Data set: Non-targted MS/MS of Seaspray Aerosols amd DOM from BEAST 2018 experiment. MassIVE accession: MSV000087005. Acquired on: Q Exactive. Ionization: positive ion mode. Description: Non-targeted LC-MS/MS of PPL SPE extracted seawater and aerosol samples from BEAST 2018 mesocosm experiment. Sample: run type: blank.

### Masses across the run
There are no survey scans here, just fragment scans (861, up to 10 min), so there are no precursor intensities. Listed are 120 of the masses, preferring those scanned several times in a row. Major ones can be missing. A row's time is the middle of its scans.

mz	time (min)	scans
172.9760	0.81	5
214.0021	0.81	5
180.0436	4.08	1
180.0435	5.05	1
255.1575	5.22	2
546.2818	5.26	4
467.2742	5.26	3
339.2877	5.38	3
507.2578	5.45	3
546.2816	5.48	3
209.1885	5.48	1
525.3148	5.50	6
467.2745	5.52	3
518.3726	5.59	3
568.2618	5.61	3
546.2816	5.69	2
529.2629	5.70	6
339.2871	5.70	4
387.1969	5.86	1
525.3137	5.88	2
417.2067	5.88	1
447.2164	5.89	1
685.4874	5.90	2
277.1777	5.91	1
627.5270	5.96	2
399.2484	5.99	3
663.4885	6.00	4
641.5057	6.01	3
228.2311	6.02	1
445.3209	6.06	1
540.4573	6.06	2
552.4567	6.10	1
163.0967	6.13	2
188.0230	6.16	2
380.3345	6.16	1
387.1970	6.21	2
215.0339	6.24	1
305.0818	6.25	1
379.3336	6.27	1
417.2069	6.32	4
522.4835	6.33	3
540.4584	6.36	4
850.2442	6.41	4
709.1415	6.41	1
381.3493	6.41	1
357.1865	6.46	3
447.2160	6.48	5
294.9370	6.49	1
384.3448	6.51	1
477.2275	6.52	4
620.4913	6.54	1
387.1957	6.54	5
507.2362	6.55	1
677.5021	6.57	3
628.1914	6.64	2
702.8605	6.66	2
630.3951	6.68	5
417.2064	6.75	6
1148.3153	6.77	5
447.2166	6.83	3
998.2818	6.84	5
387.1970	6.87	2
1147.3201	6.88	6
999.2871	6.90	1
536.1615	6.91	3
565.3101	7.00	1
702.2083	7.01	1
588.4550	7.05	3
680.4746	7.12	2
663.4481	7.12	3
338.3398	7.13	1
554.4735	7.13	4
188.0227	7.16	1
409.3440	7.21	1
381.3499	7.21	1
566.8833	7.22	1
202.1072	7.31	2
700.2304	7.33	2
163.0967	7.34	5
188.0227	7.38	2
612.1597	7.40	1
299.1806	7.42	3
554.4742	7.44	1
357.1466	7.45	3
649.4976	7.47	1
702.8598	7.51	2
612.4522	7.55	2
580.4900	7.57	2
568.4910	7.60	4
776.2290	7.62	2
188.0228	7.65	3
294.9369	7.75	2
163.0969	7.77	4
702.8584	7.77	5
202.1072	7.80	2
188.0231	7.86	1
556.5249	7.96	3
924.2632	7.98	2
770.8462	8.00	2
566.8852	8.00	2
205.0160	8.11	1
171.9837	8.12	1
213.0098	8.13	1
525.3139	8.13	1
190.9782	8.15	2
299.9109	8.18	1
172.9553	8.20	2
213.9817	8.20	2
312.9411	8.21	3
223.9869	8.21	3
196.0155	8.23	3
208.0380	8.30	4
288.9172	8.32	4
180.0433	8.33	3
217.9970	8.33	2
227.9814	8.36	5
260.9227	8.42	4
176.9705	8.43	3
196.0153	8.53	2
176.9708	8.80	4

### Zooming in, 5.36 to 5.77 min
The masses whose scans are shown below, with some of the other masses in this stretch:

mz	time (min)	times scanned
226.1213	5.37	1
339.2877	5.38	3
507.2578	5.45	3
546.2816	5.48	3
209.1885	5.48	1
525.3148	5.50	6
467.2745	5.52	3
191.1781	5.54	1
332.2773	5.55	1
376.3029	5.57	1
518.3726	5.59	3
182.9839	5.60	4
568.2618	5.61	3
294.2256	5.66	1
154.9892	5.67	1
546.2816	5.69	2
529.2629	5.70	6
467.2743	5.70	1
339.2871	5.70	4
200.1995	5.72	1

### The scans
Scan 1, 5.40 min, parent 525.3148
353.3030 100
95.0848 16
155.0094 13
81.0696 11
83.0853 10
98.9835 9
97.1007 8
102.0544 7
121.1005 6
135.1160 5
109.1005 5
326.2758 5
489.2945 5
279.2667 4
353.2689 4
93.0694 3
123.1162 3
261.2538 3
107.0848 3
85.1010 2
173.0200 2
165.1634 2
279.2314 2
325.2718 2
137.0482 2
A weak lead: LPG 19:1, C25H49O9P, [M+H]+.
Fragment ions: 81.0696: C6H9+; 83.0853: C6H11+; 95.0848: C7H11+; 97.1007: C7H13+; 98.9835: H4O4P+; 109.1005: C8H13+; 121.1005: C9H13+; 135.1160: C10H15+; 155.0094: C3H8O5P+; 279.2667: C19H35O+; 353.3030: C22H41O3+; 489.2945: C25H46O7P+ (2 H2O lost)

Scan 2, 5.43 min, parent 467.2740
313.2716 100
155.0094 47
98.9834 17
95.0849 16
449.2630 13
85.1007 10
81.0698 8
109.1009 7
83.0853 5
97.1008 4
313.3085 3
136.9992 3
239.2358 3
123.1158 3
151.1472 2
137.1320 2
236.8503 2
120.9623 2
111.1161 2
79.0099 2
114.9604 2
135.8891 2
Best ion formula, uncertain: C22H44O8P+.
Fragment ions: 81.0698: C6H9+; 83.0853: C6H11+; 85.1007: C6H13+; 95.0849: C7H11+; 97.1008: C7H13+; 98.9834: H4O4P+; 109.1009: C8H13+; 155.0094: C3H8O5P+; 313.2716: C19H37O3+; 449.2630: C22H42O7P+ (H2O lost)

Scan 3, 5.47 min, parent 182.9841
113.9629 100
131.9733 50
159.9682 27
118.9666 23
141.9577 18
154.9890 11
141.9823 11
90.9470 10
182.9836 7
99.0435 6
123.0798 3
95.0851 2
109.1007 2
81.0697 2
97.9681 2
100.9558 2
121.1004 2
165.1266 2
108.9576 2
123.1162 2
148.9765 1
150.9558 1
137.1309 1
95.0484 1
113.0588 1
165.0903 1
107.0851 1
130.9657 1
Likely inorganic or metal-containing ion. A better scan would help confirm this.

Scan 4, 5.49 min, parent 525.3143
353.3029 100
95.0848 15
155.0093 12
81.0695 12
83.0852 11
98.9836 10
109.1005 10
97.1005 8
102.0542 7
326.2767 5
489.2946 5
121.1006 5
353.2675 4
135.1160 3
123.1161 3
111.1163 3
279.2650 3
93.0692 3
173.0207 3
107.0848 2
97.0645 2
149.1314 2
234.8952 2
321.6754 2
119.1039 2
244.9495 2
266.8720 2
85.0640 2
A weak lead: LPG 19:1, C25H49O9P, [M+H]+.
Fragment ions: 81.0695: C6H9+; 83.0852: C6H11+; 95.0848: C7H11+; 97.1005: C7H13+; 98.9836: H4O4P+; 109.1005: C8H13+; 121.1006: C9H13+; 155.0093: C3H8O5P+; 353.3029: C22H41O3+; 489.2946: C25H46O7P+ (2 H2O lost)

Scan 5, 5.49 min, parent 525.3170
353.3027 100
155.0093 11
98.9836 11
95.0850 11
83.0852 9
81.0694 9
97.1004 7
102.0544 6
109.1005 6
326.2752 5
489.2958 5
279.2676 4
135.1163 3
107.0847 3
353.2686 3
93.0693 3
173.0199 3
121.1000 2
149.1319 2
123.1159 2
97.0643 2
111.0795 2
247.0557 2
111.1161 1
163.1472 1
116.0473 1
A weak lead: LPG 19:1, C25H49O9P, [M+H]+.
Fragment ions: 81.0694: C6H9+; 83.0852: C6H11+; 95.0850: C7H11+; 97.1004: C7H13+; 98.9836: H4O4P+; 109.1005: C8H13+; 155.0093: C3H8O5P+; 353.3027: C22H41O3+; 489.2958: C25H46O7P+ (2 H2O lost)

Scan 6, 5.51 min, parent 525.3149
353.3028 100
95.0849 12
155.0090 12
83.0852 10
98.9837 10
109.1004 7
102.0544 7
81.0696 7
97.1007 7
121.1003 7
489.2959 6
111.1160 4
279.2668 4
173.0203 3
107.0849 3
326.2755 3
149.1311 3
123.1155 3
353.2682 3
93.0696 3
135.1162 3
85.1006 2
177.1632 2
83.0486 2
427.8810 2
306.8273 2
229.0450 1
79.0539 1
A weak lead: LPG 19:1, C25H49O9P, [M+H]+.
Fragment ions: 81.0696: C6H9+; 83.0852: C6H11+; 95.0849: C7H11+; 97.1007: C7H13+; 98.9837: H4O4P+; 109.1004: C8H13+; 121.1003: C9H13+; 155.0090: C3H8O5P+; 353.3028: C22H41O3+; 489.2959: C25H46O7P+ (2 H2O lost)

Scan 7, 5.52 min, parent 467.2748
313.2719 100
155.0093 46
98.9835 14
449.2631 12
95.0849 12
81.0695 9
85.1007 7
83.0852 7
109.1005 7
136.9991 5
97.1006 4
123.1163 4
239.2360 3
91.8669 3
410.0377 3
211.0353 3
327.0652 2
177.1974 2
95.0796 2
Best ion formula, uncertain: C22H44O8P+.
Fragment ions: 81.0695: C6H9+; 83.0852: C6H11+; 85.1007: C6H13+; 95.0849: C7H11+; 97.1006: C7H13+; 98.9835: H4O4P+; 109.1005: C8H13+; 136.9991: C3H6O4P+; 155.0093: C3H8O5P+; 313.2719: C19H37O3+; 449.2631: C22H42O7P+ (H2O lost)

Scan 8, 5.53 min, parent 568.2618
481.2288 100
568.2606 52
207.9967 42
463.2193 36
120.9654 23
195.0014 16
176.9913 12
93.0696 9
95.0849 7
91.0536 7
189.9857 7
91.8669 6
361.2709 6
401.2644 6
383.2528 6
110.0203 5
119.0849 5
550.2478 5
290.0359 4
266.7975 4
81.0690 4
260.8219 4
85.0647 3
Probably LPS 20:4, C26H44NO9P, as [M+Na]+.
Fragment ions: 91.0536: C7H7+; 93.0696: C7H9+; 95.0849: C7H11+; 110.0203: C3H5NNaO2+; 119.0849: C9H11+; 176.9913: C3H7NaO5P+; 189.9857: C3H6NNaO5P+; 195.0014: C3H9NaO6P+; 207.9967: C3H8NNaO6P+; 550.2478: C26H42NNaO8P+ (H2O lost); 568.2606: precursor

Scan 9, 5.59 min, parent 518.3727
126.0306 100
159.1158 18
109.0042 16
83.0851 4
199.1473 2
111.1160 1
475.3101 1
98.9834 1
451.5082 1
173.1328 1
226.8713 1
Candidate ion formulas, none certain: C31H53NO3P+, score 0.15.

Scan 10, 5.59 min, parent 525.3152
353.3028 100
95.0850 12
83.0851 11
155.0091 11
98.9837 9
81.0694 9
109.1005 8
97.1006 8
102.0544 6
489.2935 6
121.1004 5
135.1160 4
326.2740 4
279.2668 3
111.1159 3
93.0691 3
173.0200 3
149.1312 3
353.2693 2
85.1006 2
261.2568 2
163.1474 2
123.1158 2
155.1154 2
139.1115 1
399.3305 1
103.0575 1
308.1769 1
A weak lead: LPG 19:1, C25H49O9P, [M+H]+.
Fragment ions: 81.0694: C6H9+; 83.0851: C6H11+; 95.0850: C7H11+; 97.1006: C7H13+; 98.9837: H4O4P+; 109.1005: C8H13+; 121.1004: C9H13+; 155.0091: C3H8O5P+; 353.3028: C22H41O3+; 489.2935: C25H46O7P+ (2 H2O lost)

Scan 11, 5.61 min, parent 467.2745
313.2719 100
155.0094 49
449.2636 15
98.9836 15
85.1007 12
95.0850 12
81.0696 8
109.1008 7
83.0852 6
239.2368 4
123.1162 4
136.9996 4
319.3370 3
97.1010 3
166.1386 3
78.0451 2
Best ion formula, uncertain: C22H44O8P+.
Fragment ions: 81.0696: C6H9+; 83.0852: C6H11+; 85.1007: C6H13+; 95.0850: C7H11+; 98.9836: H4O4P+; 109.1008: C8H13+; 155.0094: C3H8O5P+; 313.2719: C19H37O3+; 449.2636: C22H42O7P+ (H2O lost)

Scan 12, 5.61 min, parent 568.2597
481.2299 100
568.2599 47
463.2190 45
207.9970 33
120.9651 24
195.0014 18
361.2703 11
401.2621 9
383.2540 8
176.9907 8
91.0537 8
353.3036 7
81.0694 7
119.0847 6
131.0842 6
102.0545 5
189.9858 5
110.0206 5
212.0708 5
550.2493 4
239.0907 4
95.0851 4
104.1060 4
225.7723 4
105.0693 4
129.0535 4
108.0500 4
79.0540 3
Probably LPS 20:4, C26H44NO9P, as [M+Na]+.
Fragment ions: 81.0694: C6H9+; 91.0537: C7H7+; 95.0851: C7H11+; 102.0545: C4H8NO2+; 104.1060: C5H14NO+; 110.0206: C3H5NNaO2+; 119.0847: C9H11+; 131.0842: C10H11+; 176.9907: C3H7NaO5P+; 189.9858: C3H6NNaO5P+; 195.0014: C3H9NaO6P+; 207.9970: C3H8NNaO6P+; 239.0907: C12H15O5+; 353.3036: C22H41O3+; 550.2493: C26H42NNaO8P+ (H2O lost); 568.2599: precursor

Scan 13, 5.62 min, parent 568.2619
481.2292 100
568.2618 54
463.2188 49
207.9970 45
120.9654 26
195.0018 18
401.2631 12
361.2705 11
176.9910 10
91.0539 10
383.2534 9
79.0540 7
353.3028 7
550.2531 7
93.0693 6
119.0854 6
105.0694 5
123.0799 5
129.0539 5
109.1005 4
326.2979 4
Probably LPS 20:4, C26H44NO9P, as [M+Na]+.
Fragment ions: 79.0540: C6H7+; 91.0539: C7H7+; 93.0693: C7H9+; 105.0694: C8H9+; 109.1005: C8H13+; 119.0854: C9H11+; 123.0799: C8H11O+; 129.0539: C6H9O3+; 176.9910: C3H7NaO5P+; 195.0018: C3H9NaO6P+; 207.9970: C3H8NNaO6P+; 550.2531: C26H42NNaO8P+ (H2O lost); 568.2618: precursor

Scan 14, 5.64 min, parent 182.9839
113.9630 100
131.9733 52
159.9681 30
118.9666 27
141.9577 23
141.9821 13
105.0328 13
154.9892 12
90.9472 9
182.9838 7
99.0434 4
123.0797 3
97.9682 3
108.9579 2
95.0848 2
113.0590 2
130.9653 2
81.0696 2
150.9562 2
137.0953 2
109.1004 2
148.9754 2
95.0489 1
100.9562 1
Likely inorganic or metal-containing ion. A better scan would help confirm this.

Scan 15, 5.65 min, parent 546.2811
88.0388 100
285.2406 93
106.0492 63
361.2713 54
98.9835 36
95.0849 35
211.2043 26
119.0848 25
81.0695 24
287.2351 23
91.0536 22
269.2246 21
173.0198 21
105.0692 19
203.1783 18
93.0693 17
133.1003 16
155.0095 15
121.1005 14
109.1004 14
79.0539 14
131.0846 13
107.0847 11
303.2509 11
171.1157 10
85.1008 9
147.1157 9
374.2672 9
Elutes with scan 8, and together they fit one molecule, C26H44NO9P, as [M+Na]+ there and [M+H]+ here. A weak lead: LPS 20:4, C26H44NO9P, [M+H]+.
Fragment ions: 79.0539: C6H7+; 81.0695: C6H9+; 85.1008: C6H13+; 88.0388: C3H6NO2+; 91.0536: C7H7+; 93.0693: C7H9+; 95.0849: C7H11+; 98.9835: H4O4P+; 105.0692: C8H9+; 106.0492: C3H8NO3+; 107.0847: C8H11+; 109.1004: C8H13+; 119.0848: C9H11+; 121.1005: C9H13+; 131.0846: C10H11+; 133.1003: C10H13+; 147.1157: C11H15+; 155.0095: C3H8O5P+; 171.1157: C13H15+; 173.0198: C3H10O6P+; 203.1783: C15H23+; 211.2043: C14H27O+; 269.2246: C20H29+; 285.2406: C17H33O3+; 287.2351: C20H31O+; 303.2509: C17H35O4+; 361.2713: C23H37O3+; 374.2672: C23H36NO3+

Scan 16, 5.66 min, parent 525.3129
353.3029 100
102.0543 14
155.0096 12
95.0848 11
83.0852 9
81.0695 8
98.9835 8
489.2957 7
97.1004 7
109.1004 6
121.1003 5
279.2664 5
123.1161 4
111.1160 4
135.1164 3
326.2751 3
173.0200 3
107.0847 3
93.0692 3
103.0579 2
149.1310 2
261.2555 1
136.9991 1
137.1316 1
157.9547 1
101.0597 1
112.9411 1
A weak lead: LPG 19:1, C25H49O9P, [M+H]+.
Fragment ions: 81.0695: C6H9+; 83.0852: C6H11+; 95.0848: C7H11+; 97.1004: C7H13+; 98.9835: H4O4P+; 109.1004: C8H13+; 121.1003: C9H13+; 155.0096: C3H8O5P+; 279.2664: C19H35O+; 353.3029: C22H41O3+; 489.2957: C25H46O7P+ (2 H2O lost)

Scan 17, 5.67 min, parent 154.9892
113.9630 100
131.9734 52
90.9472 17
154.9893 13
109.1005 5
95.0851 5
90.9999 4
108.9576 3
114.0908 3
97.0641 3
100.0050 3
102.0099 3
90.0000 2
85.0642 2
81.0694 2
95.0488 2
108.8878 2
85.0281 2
Likely iron adduct ion: FeC4H7N2O+.

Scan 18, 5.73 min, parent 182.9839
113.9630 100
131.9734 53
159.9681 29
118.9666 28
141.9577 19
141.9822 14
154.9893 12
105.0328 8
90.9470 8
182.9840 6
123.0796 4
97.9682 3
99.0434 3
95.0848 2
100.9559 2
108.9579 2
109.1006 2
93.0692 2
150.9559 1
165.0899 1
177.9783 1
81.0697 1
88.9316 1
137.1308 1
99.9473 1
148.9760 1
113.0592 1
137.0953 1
Likely inorganic or metal-containing ion. A better scan would help confirm this.

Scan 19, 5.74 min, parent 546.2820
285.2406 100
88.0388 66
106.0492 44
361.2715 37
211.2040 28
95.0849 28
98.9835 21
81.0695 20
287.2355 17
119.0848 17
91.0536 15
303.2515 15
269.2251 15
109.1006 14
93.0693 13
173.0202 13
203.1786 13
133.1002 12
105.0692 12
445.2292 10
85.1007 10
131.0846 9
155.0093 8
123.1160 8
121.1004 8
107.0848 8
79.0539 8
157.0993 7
This mass peaks at the same time as that of scan 8, and together they fit one molecule, C26H44NO9P, as [M+Na]+ there and [M+H]+ here. A weak lead: LPS 20:4, C26H44NO9P, [M+H]+.
Fragment ions: 79.0539: C6H7+; 81.0695: C6H9+; 85.1007: C6H13+; 88.0388: C3H6NO2+; 91.0536: C7H7+; 93.0693: C7H9+; 95.0849: C7H11+; 98.9835: H4O4P+; 105.0692: C8H9+; 106.0492: C3H8NO3+; 107.0848: C8H11+; 109.1006: C8H13+; 119.0848: C9H11+; 121.1004: C9H13+; 123.1160: C9H15+; 131.0846: C10H11+; 133.1002: C10H13+; 155.0093: C3H8O5P+; 157.0993: C12H13+; 173.0202: C3H10O6P+; 203.1786: C15H23+; 211.2040: C14H27O+; 269.2251: C20H29+; 285.2406: C17H33O3+; 287.2355: C20H31O+; 303.2515: C17H35O4+; 361.2715: C23H37O3+

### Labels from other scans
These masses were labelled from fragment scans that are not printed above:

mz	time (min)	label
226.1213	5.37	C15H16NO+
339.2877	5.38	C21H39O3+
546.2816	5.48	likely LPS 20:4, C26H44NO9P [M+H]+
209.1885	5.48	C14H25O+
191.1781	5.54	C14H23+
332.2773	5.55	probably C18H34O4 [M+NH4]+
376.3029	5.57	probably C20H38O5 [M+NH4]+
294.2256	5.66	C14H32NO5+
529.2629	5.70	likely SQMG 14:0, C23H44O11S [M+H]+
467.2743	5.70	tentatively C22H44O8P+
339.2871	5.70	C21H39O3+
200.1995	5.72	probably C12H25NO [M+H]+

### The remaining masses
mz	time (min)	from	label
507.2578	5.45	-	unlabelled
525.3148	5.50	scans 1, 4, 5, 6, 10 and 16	tentatively LPG 19:1, C25H49O9P [M+H]+
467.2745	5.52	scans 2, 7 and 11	tentatively C22H44O8P+
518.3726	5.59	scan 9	unlabelled
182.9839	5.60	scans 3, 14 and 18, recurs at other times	probably an inorganic or metal-containing ion (perhaps background, or a peak's tail)
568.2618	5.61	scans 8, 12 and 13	likely LPS 20:4, C26H44NO9P [M+Na]+
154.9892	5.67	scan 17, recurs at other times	probably an iron adduct ion (perhaps background, or a peak's tail)
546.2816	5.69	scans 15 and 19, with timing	probably [M+H]+ of the molecule that gives 568.2618 (likely LPS 20:4)

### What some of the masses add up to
- At 5.61 min, 2 masses probably come from one molecule, likely LPS 20:4 (C26H44NO9P): 568.2618 [M+Na]+ and 546.2816 [M+H]+.